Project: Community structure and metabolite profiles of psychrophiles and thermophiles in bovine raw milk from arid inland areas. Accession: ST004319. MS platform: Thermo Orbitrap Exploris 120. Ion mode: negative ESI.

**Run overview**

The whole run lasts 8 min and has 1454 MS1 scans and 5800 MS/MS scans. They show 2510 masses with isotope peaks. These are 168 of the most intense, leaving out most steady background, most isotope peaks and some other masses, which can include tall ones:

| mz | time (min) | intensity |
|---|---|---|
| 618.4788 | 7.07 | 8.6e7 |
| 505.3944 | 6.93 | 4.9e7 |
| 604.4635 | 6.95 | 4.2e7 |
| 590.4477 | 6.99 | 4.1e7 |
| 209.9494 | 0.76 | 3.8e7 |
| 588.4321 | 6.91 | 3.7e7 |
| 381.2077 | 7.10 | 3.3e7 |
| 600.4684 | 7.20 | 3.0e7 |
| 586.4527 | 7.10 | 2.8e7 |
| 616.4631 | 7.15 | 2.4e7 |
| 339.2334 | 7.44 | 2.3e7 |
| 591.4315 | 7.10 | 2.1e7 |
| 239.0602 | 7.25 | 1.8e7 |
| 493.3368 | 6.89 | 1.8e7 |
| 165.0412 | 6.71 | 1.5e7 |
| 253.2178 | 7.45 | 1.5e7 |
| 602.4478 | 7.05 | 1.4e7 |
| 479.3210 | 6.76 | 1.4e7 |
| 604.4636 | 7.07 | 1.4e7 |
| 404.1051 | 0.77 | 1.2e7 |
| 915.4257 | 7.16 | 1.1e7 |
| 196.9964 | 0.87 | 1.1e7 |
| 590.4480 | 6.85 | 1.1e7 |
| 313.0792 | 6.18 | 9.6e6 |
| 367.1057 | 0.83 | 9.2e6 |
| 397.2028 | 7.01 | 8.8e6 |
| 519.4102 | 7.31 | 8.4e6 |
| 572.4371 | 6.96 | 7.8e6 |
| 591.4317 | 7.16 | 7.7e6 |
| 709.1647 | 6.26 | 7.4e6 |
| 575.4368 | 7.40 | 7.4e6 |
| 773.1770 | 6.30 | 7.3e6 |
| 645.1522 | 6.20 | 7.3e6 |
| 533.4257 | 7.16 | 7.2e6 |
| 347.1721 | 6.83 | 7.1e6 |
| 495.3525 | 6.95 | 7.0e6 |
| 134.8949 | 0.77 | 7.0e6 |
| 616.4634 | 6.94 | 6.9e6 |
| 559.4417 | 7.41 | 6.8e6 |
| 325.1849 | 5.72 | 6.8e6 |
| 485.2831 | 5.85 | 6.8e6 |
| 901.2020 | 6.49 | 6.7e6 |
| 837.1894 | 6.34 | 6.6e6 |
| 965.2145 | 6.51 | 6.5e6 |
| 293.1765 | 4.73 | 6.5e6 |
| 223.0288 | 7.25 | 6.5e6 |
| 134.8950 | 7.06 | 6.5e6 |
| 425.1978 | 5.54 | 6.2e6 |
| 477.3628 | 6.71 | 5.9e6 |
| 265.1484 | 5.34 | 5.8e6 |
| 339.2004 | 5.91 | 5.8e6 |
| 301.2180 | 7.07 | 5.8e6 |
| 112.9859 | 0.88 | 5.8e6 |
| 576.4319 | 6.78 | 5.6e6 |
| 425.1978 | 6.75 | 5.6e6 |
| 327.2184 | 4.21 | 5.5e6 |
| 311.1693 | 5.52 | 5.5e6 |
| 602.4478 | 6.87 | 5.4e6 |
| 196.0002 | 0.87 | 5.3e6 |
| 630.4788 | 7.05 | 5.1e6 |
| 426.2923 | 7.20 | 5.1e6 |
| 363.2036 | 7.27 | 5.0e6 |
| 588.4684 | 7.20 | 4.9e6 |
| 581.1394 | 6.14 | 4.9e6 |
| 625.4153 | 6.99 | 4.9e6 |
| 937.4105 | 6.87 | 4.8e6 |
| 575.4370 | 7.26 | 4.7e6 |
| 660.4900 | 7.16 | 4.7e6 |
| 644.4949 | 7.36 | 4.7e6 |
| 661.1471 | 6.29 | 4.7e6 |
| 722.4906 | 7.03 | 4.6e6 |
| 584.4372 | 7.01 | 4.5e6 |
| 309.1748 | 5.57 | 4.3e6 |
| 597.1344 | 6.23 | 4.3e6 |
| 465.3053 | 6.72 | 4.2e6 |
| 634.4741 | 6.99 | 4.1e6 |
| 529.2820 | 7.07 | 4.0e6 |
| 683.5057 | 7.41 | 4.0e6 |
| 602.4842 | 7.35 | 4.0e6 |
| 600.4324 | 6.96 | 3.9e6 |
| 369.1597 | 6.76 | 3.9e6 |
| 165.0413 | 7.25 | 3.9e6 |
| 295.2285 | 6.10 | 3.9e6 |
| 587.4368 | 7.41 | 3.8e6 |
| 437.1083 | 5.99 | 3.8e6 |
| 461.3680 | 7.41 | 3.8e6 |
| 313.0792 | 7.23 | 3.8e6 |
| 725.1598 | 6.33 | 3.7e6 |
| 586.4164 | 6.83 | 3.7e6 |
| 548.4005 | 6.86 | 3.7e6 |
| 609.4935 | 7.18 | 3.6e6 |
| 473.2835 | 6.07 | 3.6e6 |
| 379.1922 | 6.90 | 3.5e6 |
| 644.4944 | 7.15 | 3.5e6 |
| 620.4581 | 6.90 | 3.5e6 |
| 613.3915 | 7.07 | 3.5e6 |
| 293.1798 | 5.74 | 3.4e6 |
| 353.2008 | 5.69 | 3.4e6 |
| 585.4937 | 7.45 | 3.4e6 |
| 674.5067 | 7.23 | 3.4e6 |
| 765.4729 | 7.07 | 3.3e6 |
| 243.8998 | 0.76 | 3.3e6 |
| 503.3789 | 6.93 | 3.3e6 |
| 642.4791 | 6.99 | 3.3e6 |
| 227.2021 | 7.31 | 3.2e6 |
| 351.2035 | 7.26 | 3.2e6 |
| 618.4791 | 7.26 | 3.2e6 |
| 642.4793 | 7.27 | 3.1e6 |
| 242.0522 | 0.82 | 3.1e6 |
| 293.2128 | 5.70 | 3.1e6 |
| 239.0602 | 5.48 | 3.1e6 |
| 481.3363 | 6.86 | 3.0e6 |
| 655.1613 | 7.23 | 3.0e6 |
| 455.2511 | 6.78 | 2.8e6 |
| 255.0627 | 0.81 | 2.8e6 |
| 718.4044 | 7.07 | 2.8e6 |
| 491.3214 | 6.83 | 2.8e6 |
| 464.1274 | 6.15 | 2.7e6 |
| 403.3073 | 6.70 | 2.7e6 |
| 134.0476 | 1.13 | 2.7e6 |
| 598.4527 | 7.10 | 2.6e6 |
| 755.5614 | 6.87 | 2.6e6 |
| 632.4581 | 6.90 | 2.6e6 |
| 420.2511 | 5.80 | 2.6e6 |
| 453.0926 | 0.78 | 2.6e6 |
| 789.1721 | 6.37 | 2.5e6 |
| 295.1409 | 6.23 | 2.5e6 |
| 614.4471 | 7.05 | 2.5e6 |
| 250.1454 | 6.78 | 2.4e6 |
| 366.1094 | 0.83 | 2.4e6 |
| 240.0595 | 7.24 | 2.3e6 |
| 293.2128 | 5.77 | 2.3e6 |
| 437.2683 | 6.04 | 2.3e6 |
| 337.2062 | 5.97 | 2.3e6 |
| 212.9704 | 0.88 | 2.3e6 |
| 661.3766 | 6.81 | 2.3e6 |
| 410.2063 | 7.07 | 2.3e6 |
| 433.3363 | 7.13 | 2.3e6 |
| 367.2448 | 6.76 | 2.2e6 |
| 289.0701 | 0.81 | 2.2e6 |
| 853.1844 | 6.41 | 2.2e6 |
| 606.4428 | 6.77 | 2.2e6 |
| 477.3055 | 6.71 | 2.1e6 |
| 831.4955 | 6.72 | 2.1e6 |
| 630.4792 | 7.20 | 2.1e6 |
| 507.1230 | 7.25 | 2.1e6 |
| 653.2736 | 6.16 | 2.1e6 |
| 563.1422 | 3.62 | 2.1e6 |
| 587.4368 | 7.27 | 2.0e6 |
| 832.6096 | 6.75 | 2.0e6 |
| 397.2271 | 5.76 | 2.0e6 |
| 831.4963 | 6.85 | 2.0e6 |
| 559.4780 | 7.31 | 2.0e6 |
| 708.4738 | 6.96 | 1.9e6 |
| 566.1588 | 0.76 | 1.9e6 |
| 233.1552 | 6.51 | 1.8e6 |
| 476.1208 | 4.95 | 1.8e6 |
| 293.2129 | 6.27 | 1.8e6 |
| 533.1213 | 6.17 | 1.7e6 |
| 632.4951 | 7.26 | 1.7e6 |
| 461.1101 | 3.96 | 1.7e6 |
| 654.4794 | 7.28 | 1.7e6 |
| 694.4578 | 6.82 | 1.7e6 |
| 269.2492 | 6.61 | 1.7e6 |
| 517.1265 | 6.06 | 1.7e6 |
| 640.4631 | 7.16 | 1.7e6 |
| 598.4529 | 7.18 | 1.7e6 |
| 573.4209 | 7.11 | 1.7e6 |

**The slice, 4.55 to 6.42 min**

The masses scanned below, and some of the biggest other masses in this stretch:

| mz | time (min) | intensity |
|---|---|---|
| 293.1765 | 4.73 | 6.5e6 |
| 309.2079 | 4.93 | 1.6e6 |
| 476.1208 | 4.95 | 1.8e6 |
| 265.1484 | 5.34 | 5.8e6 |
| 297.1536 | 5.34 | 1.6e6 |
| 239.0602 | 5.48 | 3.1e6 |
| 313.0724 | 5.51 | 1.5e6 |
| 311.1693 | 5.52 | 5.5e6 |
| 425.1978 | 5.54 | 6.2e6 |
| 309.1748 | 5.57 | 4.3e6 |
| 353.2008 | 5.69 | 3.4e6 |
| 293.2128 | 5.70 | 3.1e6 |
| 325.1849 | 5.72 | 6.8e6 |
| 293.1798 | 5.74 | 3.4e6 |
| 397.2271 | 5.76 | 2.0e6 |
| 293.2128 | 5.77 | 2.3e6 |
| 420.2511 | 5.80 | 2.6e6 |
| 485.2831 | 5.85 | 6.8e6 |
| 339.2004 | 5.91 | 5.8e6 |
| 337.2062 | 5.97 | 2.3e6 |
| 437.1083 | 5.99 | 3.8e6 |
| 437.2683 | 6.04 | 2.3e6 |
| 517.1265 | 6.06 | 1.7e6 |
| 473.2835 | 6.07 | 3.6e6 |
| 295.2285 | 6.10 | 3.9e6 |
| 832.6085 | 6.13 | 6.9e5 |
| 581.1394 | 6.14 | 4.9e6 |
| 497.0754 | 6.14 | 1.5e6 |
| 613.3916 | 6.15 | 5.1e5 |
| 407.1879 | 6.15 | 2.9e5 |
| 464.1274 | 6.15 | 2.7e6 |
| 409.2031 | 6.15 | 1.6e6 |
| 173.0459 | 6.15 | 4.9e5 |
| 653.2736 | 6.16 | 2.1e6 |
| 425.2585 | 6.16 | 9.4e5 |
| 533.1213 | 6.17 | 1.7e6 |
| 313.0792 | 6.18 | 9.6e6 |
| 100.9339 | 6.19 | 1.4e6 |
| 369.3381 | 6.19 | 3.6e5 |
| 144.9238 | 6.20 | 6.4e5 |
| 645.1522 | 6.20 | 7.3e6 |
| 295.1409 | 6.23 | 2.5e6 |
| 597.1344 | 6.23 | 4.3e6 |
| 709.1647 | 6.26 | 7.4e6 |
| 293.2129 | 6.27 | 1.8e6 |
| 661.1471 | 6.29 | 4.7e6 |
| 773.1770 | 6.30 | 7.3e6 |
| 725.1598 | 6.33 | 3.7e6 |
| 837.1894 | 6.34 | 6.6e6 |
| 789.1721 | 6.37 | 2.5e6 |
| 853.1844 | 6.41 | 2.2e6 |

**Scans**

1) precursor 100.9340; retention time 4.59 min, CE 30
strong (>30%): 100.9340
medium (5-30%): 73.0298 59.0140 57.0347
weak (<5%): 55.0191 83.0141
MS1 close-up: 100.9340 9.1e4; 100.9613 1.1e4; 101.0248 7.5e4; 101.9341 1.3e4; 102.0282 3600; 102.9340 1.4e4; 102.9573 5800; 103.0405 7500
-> No confident formula. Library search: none.

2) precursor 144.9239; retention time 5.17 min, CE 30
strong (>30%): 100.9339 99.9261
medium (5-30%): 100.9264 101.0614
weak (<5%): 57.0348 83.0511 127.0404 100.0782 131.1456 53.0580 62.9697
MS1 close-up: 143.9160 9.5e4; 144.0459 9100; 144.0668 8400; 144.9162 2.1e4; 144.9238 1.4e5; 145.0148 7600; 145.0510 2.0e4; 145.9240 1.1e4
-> Likely inorganic or metal-containing ion. Estimated probability 0.80.

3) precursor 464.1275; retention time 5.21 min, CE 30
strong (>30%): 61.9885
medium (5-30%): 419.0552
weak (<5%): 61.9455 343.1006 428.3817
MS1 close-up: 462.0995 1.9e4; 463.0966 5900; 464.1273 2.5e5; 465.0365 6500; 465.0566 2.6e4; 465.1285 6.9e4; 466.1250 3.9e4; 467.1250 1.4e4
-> Tentative formulas, best first: C14H26NO16- 0.29. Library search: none.

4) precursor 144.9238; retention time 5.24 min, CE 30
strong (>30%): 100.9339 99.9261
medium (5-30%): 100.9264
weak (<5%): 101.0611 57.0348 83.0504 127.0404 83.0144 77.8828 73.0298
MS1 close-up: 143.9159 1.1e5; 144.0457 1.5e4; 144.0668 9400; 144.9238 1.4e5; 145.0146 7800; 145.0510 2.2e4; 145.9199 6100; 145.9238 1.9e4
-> Likely inorganic or metal-containing ion. Estimated probability 0.80.

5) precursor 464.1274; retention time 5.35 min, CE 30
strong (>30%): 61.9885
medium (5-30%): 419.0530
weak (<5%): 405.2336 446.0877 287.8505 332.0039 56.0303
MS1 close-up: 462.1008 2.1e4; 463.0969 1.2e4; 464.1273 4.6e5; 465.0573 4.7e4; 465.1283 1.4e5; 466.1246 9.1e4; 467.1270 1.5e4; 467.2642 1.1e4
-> Tentative formulas, best first: C25H23NO6P- 0.16; C14H26NO16- 0.11. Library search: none.

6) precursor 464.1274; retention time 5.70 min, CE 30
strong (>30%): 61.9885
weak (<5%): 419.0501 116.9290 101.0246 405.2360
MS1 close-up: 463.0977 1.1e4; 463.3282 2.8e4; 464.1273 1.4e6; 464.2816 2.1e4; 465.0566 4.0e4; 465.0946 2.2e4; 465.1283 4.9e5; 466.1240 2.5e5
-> Tentative formulas, best first: C14H26NO16- 0.51; C25H23NO6P- 0.15. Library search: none.

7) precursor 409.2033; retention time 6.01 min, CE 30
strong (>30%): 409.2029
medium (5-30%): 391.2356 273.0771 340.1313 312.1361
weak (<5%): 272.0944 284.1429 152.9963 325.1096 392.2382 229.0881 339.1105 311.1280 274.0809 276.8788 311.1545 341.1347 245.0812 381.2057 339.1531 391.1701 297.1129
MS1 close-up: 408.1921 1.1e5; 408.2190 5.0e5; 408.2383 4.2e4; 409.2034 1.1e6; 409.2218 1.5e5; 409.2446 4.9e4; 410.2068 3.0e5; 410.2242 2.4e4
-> Ion formula probably C25H29O5-.

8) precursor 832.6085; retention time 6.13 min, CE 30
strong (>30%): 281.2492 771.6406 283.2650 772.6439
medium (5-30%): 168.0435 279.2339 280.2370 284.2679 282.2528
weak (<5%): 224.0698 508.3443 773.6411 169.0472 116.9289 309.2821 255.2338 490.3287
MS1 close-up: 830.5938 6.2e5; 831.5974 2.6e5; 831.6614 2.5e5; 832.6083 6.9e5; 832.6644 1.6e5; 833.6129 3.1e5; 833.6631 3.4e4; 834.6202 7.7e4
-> Lipid PC 36:1 (C44H86NO8P, [M+HCOO]-); chains and positions are not fixed. Estimated probability 0.98.
Peak formulas, by exact mass:
168.0435 C4H11NO4P-
279.2339 C18H31O2-
281.2492 C18H33O2-
283.2650 C18H35O2-

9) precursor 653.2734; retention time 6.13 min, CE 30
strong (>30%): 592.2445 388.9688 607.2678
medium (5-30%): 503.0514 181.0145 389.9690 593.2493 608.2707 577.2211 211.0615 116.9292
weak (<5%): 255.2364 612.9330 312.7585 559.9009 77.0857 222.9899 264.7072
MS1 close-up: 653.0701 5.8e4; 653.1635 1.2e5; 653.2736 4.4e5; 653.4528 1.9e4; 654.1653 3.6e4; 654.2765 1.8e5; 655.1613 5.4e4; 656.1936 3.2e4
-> The ion is C34H41N2O11-. Estimated probability 1.00.
Peak formulas, by exact mass:
181.0145 C8H5O5-
211.0615 C10H11O5-
577.2211 C31H33N2O9- loss of C3H8O2
592.2445 C32H36N2O9-•
607.2678 C33H39N2O9- loss of CH2O2

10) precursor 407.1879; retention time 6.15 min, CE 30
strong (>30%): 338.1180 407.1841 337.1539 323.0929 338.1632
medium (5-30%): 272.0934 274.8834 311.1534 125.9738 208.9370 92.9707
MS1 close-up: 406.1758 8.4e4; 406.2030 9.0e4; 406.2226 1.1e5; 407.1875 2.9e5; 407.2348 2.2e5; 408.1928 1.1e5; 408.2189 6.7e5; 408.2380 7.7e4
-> The ion is C25H27O5-. Another ion of the same compound would help confirm this. Estimated probability 0.92.
Peak formulas, by exact mass:
323.0929 C19H15O5- loss of C6H12
338.1180 C20H18O5-•
407.1841 C25H27O5- (precursor)

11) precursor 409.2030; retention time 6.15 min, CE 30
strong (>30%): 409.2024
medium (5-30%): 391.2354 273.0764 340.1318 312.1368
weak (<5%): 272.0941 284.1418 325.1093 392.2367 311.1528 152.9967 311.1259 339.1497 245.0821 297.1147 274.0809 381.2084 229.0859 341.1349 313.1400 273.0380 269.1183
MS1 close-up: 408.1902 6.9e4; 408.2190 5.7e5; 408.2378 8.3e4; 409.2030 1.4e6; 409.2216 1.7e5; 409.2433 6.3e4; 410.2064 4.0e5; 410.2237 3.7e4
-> Ion formula probably C25H29O5-.

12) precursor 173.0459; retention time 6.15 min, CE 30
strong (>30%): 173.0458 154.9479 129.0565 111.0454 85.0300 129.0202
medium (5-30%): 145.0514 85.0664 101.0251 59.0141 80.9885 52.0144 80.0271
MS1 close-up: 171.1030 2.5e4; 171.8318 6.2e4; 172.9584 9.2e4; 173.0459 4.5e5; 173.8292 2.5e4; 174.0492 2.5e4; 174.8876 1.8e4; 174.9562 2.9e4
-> Likely formula C7H10O5 ([M-H]-, ion C7H9O5-). Estimated probability 0.98.
Peak formulas, by exact mass:
59.0141 C2H3O2- loss of C5H6O3
80.0271 C5H4O-•
85.0300 C4H5O2- loss of C3H4O3
85.0664 C5H9O- loss of C2O4
101.0251 C4H5O3- loss of C3H4O2
111.0454 C6H7O2- loss of CH2O3
129.0202 C5H5O4- loss of C2H4O
129.0565 C6H9O3- loss of CO2
145.0514 C6H9O4- loss of CO
173.0458 C7H9O5- (precursor)
Possible structures for C7H10O5 [M-H]- (probability):
2-Oxoheptanedioic acid, O=C(O)CCCCC(=O)C(=O)O (0.30)
C=C(C(=O)O)C(O)CCC(=O)O (in silico) (0.05)
2-(2-oxoethyl)pentanedioic acid, O=CCC(CCC(=O)O)C(=O)O (0.04)
O=C(O)CCC1OC(=O)CC1O (in silico) (0.03)
not listed (0.58)

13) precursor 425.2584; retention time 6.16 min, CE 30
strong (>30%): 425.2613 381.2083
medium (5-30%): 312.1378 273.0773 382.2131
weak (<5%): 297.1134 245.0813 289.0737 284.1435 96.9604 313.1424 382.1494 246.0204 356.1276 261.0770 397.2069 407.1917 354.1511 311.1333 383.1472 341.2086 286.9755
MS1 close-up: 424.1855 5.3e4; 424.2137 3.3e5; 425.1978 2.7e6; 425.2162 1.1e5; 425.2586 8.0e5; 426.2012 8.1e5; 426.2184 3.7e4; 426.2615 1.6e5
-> Ion formula probably C20H41O7S-. This scan alone may not settle the call. The spectrum may be mixed.

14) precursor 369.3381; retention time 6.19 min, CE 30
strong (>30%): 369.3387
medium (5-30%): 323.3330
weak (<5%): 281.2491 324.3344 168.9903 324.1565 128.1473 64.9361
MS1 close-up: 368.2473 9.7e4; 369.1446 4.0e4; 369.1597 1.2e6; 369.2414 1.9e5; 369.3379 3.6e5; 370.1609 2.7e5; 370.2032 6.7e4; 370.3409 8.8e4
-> The ion is C23H45O3-. Estimated probability 1.00. Likely class: Fatty Acyls.
Peak formulas, by exact mass:
281.2491 C18H33O2- loss of C5H12O
323.3330 C22H43O- loss of CH2O2
369.3387 C23H45O3- (precursor)

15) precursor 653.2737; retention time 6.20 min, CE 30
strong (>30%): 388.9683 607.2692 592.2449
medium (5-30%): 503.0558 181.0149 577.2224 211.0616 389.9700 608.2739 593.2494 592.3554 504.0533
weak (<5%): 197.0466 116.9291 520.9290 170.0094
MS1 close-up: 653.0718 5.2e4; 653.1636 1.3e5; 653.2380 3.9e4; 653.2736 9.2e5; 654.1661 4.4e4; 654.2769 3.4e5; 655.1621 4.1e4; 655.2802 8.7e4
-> The ion is C34H41N2O11-. Estimated probability 1.00.
Peak formulas, by exact mass:
181.0149 C8H5O5-
197.0466 C9H9O5-
211.0616 C10H11O5-
577.2224 C31H33N2O9- loss of C3H8O2
592.2449 C32H36N2O9-•
607.2692 C33H39N2O9- loss of CH2O2

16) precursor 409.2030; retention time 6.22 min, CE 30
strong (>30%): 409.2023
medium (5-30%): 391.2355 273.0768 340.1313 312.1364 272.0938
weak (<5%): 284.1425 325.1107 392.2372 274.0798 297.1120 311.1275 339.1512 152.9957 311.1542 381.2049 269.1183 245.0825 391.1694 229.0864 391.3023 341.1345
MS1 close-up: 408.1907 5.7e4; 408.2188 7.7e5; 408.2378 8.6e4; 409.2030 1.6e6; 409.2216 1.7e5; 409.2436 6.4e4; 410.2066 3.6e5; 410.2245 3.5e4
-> Ion formula probably C25H29O5-.

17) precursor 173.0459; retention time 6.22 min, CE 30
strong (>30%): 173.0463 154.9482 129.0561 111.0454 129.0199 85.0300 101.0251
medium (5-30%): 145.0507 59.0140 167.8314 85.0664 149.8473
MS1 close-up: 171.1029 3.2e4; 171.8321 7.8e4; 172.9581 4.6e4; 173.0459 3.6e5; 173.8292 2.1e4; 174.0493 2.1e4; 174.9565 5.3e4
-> Likely formula C7H10O5 ([M-H]-, ion C7H9O5-). Estimated probability 0.98.
Peak formulas, by exact mass:
59.0140 C2H3O2- loss of C5H6O3
85.0300 C4H5O2- loss of C3H4O3
85.0664 C5H9O- loss of C2O4
101.0251 C4H5O3- loss of C3H4O2
111.0454 C6H7O2- loss of CH2O3
129.0199 C5H5O4- loss of C2H4O
129.0561 C6H9O3- loss of CO2
145.0507 C6H9O4- loss of CO
173.0463 C7H9O5- (precursor)
Possible structures for C7H10O5 [M-H]- (probability):
2-Oxoheptanedioic acid, O=C(O)CCCCC(=O)C(=O)O (0.30)
C=C(C(=O)O)C(O)CCC(=O)O (in silico) (0.05)
2-(2-oxoethyl)pentanedioic acid, O=CCC(CCC(=O)O)C(=O)O (0.04)
O=C(O)CCC1OC(=O)CC1O (in silico) (0.03)
not listed (0.58)

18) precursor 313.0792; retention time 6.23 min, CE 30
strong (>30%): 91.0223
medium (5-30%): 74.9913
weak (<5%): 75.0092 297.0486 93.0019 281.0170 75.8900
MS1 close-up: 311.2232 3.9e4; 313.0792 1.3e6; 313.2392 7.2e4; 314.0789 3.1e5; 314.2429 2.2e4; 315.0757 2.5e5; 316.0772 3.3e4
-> Tentative formulas, best first: C11H21O6S2- 0.78; C14H18ClN2O2S- 0.21. If right, neutral C11H22O6S2, [M-H]-. If C11H21O6S2-: fragments: 91.0223 C3H7OS-, 75.0092 C2H3O3-, 74.9913 C2H3OS-. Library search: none.

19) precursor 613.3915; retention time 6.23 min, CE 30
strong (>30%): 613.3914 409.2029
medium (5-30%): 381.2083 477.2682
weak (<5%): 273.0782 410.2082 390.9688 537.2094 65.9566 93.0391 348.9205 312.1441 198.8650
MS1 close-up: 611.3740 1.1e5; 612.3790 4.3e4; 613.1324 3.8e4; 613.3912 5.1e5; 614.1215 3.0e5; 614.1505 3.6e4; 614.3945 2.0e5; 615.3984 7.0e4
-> Ion formula probably C40H53O5-. Estimated probability 0.66.
Peak formulas, by exact mass:
273.0782 C15H13O5-
381.2083 C24H29O4-
409.2029 C25H29O5-
613.3914 C40H53O5- (precursor)

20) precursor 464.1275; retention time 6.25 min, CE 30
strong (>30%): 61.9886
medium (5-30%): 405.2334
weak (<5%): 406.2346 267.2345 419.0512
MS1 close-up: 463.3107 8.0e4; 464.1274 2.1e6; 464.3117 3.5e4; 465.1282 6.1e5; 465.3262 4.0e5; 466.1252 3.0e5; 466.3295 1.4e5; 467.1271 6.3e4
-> Tentative formulas, best first: C25H23NO6P- 0.18; C14H26NO16- 0.17. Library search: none.

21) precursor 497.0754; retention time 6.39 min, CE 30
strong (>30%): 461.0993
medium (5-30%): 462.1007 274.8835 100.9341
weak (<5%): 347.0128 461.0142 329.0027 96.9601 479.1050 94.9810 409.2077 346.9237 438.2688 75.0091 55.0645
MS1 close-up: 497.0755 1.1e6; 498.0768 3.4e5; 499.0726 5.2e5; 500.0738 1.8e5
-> Mass differences fit HCl to 461.0993. Tentative formulas, best first: C24H18ClN2O8- 0.09. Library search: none.

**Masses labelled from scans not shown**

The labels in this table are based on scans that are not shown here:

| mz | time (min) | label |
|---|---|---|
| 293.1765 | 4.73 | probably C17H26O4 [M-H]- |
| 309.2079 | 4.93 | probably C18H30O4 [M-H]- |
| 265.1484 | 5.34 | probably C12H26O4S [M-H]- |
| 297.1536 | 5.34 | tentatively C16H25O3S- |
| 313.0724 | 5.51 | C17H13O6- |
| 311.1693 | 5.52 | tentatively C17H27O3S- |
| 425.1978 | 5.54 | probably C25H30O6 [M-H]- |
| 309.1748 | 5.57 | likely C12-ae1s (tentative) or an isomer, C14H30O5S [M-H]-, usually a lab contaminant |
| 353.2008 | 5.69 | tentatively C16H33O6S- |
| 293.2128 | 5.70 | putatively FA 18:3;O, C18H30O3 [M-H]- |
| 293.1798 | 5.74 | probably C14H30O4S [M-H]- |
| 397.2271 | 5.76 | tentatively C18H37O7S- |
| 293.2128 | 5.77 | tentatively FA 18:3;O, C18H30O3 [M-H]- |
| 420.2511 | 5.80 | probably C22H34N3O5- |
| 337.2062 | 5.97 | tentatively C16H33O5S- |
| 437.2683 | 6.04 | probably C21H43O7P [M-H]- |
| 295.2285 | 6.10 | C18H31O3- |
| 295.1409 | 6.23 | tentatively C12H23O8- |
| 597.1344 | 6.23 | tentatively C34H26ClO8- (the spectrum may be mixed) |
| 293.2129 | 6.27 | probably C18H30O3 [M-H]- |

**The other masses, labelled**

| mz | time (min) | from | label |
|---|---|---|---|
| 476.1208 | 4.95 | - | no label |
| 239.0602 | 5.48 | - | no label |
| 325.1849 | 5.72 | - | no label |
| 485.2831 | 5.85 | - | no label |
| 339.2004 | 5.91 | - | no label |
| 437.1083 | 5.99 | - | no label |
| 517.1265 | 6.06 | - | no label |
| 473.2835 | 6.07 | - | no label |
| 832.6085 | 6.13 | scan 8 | PC 36:1, C44H86NO8P [M+HCOO]- |
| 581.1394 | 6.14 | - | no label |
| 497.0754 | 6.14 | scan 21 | no label |
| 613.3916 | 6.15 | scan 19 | tentatively C40H53O5- |
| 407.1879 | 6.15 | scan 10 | probably C25H27O5- |
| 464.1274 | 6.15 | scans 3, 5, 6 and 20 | no label |
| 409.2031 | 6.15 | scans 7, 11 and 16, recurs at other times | tentatively C25H29O5- (perhaps background, or a peak's tail) |
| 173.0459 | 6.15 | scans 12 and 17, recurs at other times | probably C7H10O5 [M-H]- (perhaps background, or a peak's tail) |
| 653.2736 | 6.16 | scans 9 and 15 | C34H41N2O11- |
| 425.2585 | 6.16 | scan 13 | tentatively C20H41O7S- (the spectrum may be mixed) |
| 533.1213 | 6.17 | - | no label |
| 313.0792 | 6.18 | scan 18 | no label |
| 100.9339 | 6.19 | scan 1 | no label |
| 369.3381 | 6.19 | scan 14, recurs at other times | C23H45O3- (perhaps background, or a peak's tail) |
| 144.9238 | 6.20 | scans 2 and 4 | probably an inorganic or metal-containing ion |
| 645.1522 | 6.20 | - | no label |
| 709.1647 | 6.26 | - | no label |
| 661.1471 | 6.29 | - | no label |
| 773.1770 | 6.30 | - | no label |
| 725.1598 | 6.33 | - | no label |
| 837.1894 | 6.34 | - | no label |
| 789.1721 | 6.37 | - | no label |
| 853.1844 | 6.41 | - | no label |